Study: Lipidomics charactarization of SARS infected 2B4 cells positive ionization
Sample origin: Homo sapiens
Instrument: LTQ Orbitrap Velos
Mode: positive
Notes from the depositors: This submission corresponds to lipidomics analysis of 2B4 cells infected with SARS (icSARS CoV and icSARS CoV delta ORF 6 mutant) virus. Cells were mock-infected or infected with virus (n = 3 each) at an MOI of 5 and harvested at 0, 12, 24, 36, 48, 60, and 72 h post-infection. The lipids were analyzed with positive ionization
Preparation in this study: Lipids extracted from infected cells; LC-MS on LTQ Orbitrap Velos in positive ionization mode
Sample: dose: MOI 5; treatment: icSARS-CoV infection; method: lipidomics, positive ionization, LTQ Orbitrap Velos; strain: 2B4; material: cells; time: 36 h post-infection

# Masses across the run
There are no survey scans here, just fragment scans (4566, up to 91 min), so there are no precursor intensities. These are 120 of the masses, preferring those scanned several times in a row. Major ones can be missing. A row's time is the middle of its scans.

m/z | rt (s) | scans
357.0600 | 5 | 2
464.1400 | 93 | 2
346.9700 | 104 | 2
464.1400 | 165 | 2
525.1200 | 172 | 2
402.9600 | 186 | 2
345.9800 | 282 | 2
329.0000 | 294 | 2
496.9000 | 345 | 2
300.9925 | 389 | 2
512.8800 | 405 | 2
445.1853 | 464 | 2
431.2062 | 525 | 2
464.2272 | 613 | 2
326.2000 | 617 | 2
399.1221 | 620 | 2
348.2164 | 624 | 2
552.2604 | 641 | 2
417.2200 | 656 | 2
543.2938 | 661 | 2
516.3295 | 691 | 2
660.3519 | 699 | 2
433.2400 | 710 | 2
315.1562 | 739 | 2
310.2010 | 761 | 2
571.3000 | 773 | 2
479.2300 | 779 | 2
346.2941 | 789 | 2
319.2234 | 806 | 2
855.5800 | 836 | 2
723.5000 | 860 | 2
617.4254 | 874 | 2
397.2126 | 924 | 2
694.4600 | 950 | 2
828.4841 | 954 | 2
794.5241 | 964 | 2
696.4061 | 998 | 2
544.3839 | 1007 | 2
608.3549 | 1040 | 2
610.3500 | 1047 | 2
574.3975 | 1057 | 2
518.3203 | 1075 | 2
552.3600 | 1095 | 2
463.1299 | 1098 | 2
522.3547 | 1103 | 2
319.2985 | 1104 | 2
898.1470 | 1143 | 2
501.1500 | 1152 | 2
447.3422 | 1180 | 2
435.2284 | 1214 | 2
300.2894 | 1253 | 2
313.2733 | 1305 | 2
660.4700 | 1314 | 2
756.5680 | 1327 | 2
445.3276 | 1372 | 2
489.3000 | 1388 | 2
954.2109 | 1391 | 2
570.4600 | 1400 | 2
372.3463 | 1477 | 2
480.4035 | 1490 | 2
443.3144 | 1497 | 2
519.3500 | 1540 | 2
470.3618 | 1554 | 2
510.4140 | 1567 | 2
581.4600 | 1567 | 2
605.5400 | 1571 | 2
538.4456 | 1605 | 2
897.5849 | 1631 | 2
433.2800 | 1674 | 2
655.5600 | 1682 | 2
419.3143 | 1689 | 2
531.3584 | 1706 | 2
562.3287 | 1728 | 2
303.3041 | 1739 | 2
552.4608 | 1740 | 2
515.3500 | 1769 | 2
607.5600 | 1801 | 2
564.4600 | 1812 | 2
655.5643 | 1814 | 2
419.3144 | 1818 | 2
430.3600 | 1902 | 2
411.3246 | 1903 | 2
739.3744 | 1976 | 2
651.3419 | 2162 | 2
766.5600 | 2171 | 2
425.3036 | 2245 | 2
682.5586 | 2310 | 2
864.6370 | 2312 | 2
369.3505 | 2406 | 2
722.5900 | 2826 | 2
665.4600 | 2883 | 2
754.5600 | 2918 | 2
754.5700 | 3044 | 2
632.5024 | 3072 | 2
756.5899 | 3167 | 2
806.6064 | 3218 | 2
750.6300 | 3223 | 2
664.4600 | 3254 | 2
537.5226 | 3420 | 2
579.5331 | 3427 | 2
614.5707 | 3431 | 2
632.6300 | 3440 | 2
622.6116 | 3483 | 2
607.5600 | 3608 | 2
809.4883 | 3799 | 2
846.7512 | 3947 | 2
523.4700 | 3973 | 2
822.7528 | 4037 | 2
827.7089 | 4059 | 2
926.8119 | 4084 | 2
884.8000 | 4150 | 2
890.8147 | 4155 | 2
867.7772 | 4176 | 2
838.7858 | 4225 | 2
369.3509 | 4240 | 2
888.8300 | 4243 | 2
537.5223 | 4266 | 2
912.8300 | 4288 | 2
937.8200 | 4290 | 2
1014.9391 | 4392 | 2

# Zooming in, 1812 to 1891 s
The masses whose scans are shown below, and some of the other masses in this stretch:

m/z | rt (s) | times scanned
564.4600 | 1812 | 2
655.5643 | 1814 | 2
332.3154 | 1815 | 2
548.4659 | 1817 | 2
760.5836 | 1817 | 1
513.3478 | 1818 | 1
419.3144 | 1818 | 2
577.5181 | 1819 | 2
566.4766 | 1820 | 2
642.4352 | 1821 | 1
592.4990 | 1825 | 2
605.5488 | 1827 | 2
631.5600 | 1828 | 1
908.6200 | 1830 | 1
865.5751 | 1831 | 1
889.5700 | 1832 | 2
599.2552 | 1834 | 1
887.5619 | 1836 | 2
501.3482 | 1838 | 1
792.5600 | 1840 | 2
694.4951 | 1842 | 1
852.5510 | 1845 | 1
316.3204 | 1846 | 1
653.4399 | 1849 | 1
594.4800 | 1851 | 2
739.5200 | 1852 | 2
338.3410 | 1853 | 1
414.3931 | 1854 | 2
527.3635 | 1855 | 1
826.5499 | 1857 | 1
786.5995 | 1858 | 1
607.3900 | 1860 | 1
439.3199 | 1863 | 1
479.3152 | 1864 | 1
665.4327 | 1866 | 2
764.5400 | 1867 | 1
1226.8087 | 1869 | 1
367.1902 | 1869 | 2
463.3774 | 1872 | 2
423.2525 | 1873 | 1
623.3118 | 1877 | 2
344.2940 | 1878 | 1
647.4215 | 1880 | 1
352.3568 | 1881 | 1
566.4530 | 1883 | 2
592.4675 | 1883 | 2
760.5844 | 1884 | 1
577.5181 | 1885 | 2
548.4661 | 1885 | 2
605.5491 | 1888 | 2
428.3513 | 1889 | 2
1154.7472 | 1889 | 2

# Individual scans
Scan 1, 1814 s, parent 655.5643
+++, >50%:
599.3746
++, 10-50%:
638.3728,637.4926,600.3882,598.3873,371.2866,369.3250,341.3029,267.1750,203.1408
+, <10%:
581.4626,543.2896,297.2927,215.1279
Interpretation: Composition C43H75O4+; not identified further. This scan alone may not settle the call. Some main peaks are unassigned, so the spectrum may be mixed.

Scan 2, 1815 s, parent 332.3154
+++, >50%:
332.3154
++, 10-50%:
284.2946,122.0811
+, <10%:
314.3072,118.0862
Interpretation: Ion formula probably C19H42NO3+. Estimated probability 0.62.
Peaks: 118.0862: C5H12NO2+; 122.0811: C4H12NO3+; 284.2946: C18H38NO+; 332.3154: C19H42NO3+ precursor

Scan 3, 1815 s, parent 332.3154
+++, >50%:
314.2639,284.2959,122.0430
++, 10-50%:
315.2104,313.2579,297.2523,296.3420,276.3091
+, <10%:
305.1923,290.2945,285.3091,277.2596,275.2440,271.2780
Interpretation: Ion formula probably C19H42NO3+. Some main peaks are unassigned, so the spectrum may be mixed.

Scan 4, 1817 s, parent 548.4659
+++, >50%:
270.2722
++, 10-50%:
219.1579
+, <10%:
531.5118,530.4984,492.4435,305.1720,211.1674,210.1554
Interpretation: Ion formula probably C34H62NO4+. This scan alone may not settle the call. Some main peaks are unassigned, so the spectrum may be mixed.

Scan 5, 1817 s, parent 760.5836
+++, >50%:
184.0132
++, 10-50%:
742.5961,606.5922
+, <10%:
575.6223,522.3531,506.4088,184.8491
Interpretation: Ion formula probably C42H83NO8P+. This scan alone may not settle the call. Estimated probability 0.77.

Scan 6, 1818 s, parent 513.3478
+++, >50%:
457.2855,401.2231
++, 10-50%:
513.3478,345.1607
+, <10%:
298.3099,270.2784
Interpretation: Ion formula probably C32H50O3P+. Estimated probability 0.72.
Peaks: 345.1607: C20H26O3P+; 401.2231: C24H34O3P+; 457.2855: C28H42O3P+; 513.3478: C32H50O3P+ precursor
Possible structures for C32H49O3P [M+H]+ (probability): CC(C)COp1oc2c(C(C)(C)C)cc(C(C)(C)C)cc2c2cc(C(C)(C)C)cc(C(C)(C)C)c2o1 (12%); CCCCOp1oc2c(C(C)(C)C)cc(C(C)(C)C)cc2c2cc(C(C)(C)C)cc(C(C)(C)C)c2o1 (in silico) (8%); CC(C)COp1oc2c(CC(C)C)cc(CC(C)C)cc2c2cc(CC(C)C)cc(CC(C)C)c2o1 (4%); something else (76%)

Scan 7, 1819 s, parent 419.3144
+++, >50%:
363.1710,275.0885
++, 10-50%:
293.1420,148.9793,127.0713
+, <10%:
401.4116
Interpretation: Composition C26H43O4+; not identified further. This scan alone may not settle the call. Some main peaks are unassigned, so the spectrum may be mixed.

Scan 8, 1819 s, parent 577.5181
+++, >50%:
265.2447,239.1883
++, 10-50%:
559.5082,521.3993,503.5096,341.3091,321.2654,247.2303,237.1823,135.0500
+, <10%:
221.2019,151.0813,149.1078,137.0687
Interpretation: Composition C37H69O4+; not identified further. This scan alone may not settle the call. Some main peaks are unassigned, so the spectrum may be mixed.

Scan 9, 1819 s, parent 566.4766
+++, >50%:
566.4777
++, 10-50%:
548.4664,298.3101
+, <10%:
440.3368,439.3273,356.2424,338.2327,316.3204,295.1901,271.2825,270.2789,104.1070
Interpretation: Ion formula probably C34H64NO5+. This scan alone may not settle the call. Estimated probability 0.81.
Peaks: 270.2789: C17H36NO+; 295.1901: C17H27O4+; 298.3101: C19H40NO+; 316.3204: C19H42NO2+; 338.2327: C19H32NO4+; 356.2424: C19H34NO5+; 440.3368: C25H46NO5+; 548.4664: C34H62NO4+; 566.4777: C34H64NO5+ precursor

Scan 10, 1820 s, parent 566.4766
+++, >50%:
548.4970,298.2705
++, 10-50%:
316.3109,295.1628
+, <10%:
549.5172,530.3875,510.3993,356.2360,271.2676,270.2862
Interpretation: Ion formula probably C34H64NO5+. This scan alone may not settle the call. Some main peaks are unassigned, so the spectrum may be mixed.

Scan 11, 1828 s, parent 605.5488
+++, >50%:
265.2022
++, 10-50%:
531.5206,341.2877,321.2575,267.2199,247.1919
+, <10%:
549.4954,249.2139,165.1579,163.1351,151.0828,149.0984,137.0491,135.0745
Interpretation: Composition C39H73O4+; not identified further. This scan alone may not settle the call. Some main peaks are unassigned, so the spectrum may be mixed.

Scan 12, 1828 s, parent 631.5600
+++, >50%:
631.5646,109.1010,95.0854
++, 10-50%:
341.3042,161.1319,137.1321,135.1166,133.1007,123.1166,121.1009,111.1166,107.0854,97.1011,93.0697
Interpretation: Ion C41H75O4+, likely [M+H-H2O]+ of C41H76O5; structure open. Estimated probability 0.90. Likely class: Glycerolipids.
Peaks: 93.0697: C7H9+; 95.0854: C7H11+; 97.1011: C7H13+; 107.0854: C8H11+; 109.1010: C8H13+; 111.1166: C8H15+; 121.1009: C9H13+; 123.1166: C9H15+; 133.1007: C10H13+; 135.1166: C10H15+; 137.1321: C10H17+; 161.1319: C12H17+; 341.3042: C21H41O3+; 631.5646: C41H75O4+ precursor

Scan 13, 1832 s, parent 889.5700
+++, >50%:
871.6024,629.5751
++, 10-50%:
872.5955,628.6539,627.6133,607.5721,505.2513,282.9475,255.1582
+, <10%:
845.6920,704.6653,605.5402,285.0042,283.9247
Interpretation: Tentatively the lipid PI 36:1 (C45H85O13P, [M+Na]+). The selected precursor is its M+2 isotope peak. Estimated probability 0.70.

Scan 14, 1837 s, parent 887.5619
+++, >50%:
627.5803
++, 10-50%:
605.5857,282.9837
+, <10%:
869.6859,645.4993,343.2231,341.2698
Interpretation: Ion C45H85NaO13P+, likely [M+Na]+ of C45H85O13P; structure open. Estimated probability 0.93. Likely class: Glycerophospholipids. This scan alone may not settle the call.
Peaks: 341.2698: C20H37O4+; 645.4993: C38H71NaO4P+

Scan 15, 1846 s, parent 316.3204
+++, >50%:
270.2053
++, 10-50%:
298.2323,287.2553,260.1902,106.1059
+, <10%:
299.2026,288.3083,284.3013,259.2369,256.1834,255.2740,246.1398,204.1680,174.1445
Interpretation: Ion formula probably C19H42NO2+. Some main peaks are unassigned, so the spectrum may be mixed.

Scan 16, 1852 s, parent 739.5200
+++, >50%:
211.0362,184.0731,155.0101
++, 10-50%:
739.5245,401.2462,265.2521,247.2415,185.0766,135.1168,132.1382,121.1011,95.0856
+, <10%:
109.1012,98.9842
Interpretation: Fragments with one fitting formula: 135.1168 C10H15+, 132.1382 C7H18NO+, 121.1011 C9H13+, 109.1012 C8H13+, 95.0856 C7H11+.

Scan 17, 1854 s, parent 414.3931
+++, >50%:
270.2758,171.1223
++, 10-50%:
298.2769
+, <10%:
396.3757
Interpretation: Composition C25H52NO3+; not identified further. This scan alone may not settle the call. Some main peaks are unassigned, so the spectrum may be mixed.

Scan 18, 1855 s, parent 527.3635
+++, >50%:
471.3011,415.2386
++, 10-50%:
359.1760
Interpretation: Ion C33H52O3P+, likely [M+H]+ of C33H51O3P; structure open. Estimated probability 0.82.
Peaks: 359.1760: C21H28O3P+; 415.2386: C25H36O3P+; 471.3011: C29H44O3P+
Possible structures for C33H51O3P [M+H]+ (probability): CC(C)(C)OP1Oc2c(cc(C(C)(C)C)cc2C(C)(C)C)Cc2cc(C(C)(C)C)cc(C(C)(C)C)c2O1 (12%); CCCCOP1Oc2c(cc(C(C)(C)C)cc2C(C)(C)C)Cc2cc(C(C)(C)C)cc(C(C)(C)C)c2O1 (in silico) (10%); CC(C)COP1Oc2c(cc(C(C)(C)C)cc2C(C)(C)C)Cc2cc(C(C)(C)C)cc(C(C)(C)C)c2O1 (7%); CCC(C)OP1Oc2c(cc(C(C)(C)C)cc2C(C)(C)C)Cc2cc(C(C)(C)C)cc(C(C)(C)C)c2O1 (4%); something else (67%)

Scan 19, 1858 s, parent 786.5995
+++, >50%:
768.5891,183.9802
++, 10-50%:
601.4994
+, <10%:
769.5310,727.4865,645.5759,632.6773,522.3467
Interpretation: Ion formula probably C44H85NO8P+. Estimated probability 0.72.
Peaks: 768.5891: C44H83NO7P+

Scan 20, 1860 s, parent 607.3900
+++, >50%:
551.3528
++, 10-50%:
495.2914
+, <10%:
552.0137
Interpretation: Ion formula probably C38H56O4P+. This scan alone may not settle the call. Some main peaks are unassigned, so the spectrum may be mixed.

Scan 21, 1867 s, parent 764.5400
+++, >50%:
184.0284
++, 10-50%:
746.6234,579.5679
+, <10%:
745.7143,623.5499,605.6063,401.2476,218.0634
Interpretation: Ion formula probably C40H79NO10P+. This scan alone may not settle the call. Estimated probability 0.67.
Peaks: 184.0284: C8H9O3P+•; 579.5679: C38H75O3+; 623.5499: C39H76O3P+

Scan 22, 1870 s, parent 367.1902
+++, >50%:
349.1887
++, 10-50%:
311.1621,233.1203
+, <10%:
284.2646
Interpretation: Composition C23H27O4+; not identified further. This scan alone may not settle the call. Some main peaks are unassigned, so the spectrum may be mixed.

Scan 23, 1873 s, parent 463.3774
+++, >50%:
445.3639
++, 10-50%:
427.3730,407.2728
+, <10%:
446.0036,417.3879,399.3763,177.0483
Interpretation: Composition C29H51O4+; not identified further. This scan alone may not settle the call.

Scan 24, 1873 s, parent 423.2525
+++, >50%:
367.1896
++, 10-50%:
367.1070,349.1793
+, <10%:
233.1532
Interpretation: Precursor loses C4H8 to 367.1896. Formula candidates: C27H35O4+ 0.72. Under C27H35O4+: assigned product ions: 367.1896 C23H27O4+, 349.1793 C23H25O3+.

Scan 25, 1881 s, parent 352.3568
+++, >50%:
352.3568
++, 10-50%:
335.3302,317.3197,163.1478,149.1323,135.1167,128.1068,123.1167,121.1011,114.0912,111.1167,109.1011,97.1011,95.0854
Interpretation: Tentatively the lipid FA 23:1 amide (C23H45NO, [M+H]+). Estimated probability 0.52.
Peaks: 95.0854: C7H11+; 97.1011: C7H13+; 109.1011: C8H13+; 111.1167: C8H15+; 114.0912: C6H12NO+; 121.1011: C9H13+; 123.1167: C9H15+; 128.1068: C7H14NO+; 135.1167: C10H15+; 149.1323: C11H17+; 163.1478: C12H19+; 317.3197: C23H41+; 335.3302: C23H43O+; 352.3568: C23H46NO+ precursor

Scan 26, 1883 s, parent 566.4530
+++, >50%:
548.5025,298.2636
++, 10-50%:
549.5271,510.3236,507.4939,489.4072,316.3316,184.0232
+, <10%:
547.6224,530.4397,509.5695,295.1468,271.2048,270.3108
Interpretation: Composition C30H65NO6P+; not identified further. This scan alone may not settle the call.

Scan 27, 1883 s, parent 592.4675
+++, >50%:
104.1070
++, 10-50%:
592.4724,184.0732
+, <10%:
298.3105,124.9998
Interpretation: Ion C32H67NO6P+, likely [M+H]+ of C32H66NO6P; structure open. Estimated probability 0.98. Likely class: Glycerophospholipids.
Peaks: 104.1070: C5H14NO+; 184.0732: C5H15NO4P+; 298.3105: C19H40NO+; 592.4724: C32H67NO6P+ precursor

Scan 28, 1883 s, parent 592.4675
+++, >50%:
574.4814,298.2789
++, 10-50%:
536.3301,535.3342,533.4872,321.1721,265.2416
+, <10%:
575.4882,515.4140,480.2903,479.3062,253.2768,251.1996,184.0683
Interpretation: Ion formula probably C32H67NO6P+.

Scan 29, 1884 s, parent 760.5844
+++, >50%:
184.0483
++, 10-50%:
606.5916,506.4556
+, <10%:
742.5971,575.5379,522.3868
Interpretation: Ion C42H83NO8P+, likely [M+H]+ of C42H82NO8P; structure open. Estimated probability 1.00. Likely class: Glycerophospholipids.
Peaks: 506.4556: C32H60NO3+; 575.5379: C38H71O3+

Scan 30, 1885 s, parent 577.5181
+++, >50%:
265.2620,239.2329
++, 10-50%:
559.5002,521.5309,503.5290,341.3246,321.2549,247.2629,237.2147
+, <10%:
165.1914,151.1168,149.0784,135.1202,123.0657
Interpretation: Composition C37H69O4+; not identified further. This scan alone may not settle the call. Some main peaks are unassigned, so the spectrum may be mixed.

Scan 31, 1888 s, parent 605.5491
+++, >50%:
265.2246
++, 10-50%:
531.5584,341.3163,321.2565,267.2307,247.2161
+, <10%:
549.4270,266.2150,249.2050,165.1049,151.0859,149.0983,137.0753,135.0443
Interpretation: Ion formula probably C39H73O4+.

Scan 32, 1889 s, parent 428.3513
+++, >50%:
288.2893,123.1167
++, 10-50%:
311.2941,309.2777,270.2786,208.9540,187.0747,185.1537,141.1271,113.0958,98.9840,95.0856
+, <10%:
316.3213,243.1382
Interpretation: Formula candidates: C28H46NO2+ 0.90. If right, neutral C28H45NO2, [M+H]+. Under C28H46NO2+: peaks explained: 311.2941 C20H39O2+, 309.2777 C20H37O2+, 288.2893 C17H38NO2+, 270.2786 C17H36NO+, 243.1382 C16H19O2+, 187.0747 C12H11O2+, 185.1537 C11H21O2+, 141.1271 C9H17O+, 123.1167 C9H15+, 113.0958 C7H13O+, 95.0856 C7H11+.

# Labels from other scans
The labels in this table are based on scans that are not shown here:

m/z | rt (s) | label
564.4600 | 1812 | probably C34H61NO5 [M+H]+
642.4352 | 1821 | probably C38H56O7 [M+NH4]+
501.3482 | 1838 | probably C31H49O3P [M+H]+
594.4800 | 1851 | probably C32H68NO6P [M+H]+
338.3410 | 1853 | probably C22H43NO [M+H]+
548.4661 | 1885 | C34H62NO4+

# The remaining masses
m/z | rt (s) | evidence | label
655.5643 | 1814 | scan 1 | probably C43H75O4+ (the spectrum may be mixed)
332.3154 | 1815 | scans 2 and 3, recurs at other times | tentatively C19H42NO3+ (perhaps background, or a peak's tail)
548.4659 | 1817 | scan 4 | tentatively C34H62NO4+ (the spectrum may be mixed)
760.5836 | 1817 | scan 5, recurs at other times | tentatively C42H83NO8P+ (perhaps background, or a peak's tail)
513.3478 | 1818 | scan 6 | tentatively C32H50O3P+
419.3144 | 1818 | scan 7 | probably C26H43O4+ (the spectrum may be mixed)
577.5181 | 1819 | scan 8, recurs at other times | probably C37H69O4+ (the spectrum may be mixed) (perhaps background, or a peak's tail)
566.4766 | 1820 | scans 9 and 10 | tentatively C34H64NO5+
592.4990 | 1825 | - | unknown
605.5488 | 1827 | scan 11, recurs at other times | probably C39H73O4+ (the spectrum may be mixed) (perhaps background, or a peak's tail)
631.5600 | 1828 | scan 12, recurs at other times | probably C41H76O5 [M+H-H2O]+ (perhaps background, or a peak's tail)
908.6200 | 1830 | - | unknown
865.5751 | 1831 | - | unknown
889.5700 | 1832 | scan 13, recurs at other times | perhaps an isotope peak of C45H85NaO13P+ (perhaps background, or a peak's tail)
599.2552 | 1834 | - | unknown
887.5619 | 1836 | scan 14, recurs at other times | probably C45H85O13P [M+Na]+ (perhaps background, or a peak's tail)
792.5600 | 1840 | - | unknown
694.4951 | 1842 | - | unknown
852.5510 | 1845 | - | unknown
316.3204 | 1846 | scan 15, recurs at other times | tentatively C19H42NO2+ (the spectrum may be mixed) (perhaps background, or a peak's tail)
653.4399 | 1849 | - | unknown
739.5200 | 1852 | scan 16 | unknown
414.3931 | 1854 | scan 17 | probably C25H52NO3+ (the spectrum may be mixed)
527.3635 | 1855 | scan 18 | probably C33H51O3P [M+H]+
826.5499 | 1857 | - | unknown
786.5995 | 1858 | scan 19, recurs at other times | tentatively C44H85NO8P+ (perhaps background, or a peak's tail)
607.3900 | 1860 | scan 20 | tentatively C38H56O4P+ (the spectrum may be mixed)
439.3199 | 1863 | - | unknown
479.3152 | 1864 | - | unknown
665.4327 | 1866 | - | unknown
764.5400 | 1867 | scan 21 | tentatively C40H79NO10P+
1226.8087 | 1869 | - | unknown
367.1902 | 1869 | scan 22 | probably C23H27O4+ (the spectrum may be mixed)
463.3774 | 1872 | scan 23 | probably C29H51O4+
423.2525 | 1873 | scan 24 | unknown
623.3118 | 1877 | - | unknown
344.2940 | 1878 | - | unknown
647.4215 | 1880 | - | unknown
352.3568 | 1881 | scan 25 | tentatively FA 23:1 amide, C23H45NO [M+H]+, usually a lab contaminant
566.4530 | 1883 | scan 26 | probably C30H65NO6P+
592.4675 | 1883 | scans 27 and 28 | probably C32H66NO6P [M+H]+
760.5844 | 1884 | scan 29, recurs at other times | probably C42H82NO8P [M+H]+ (perhaps background, or a peak's tail)
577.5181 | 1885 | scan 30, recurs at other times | probably C37H69O4+ (the spectrum may be mixed) (perhaps background, or a peak's tail)
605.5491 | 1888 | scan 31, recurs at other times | tentatively C39H73O4+ (perhaps background, or a peak's tail)
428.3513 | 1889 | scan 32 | unknown
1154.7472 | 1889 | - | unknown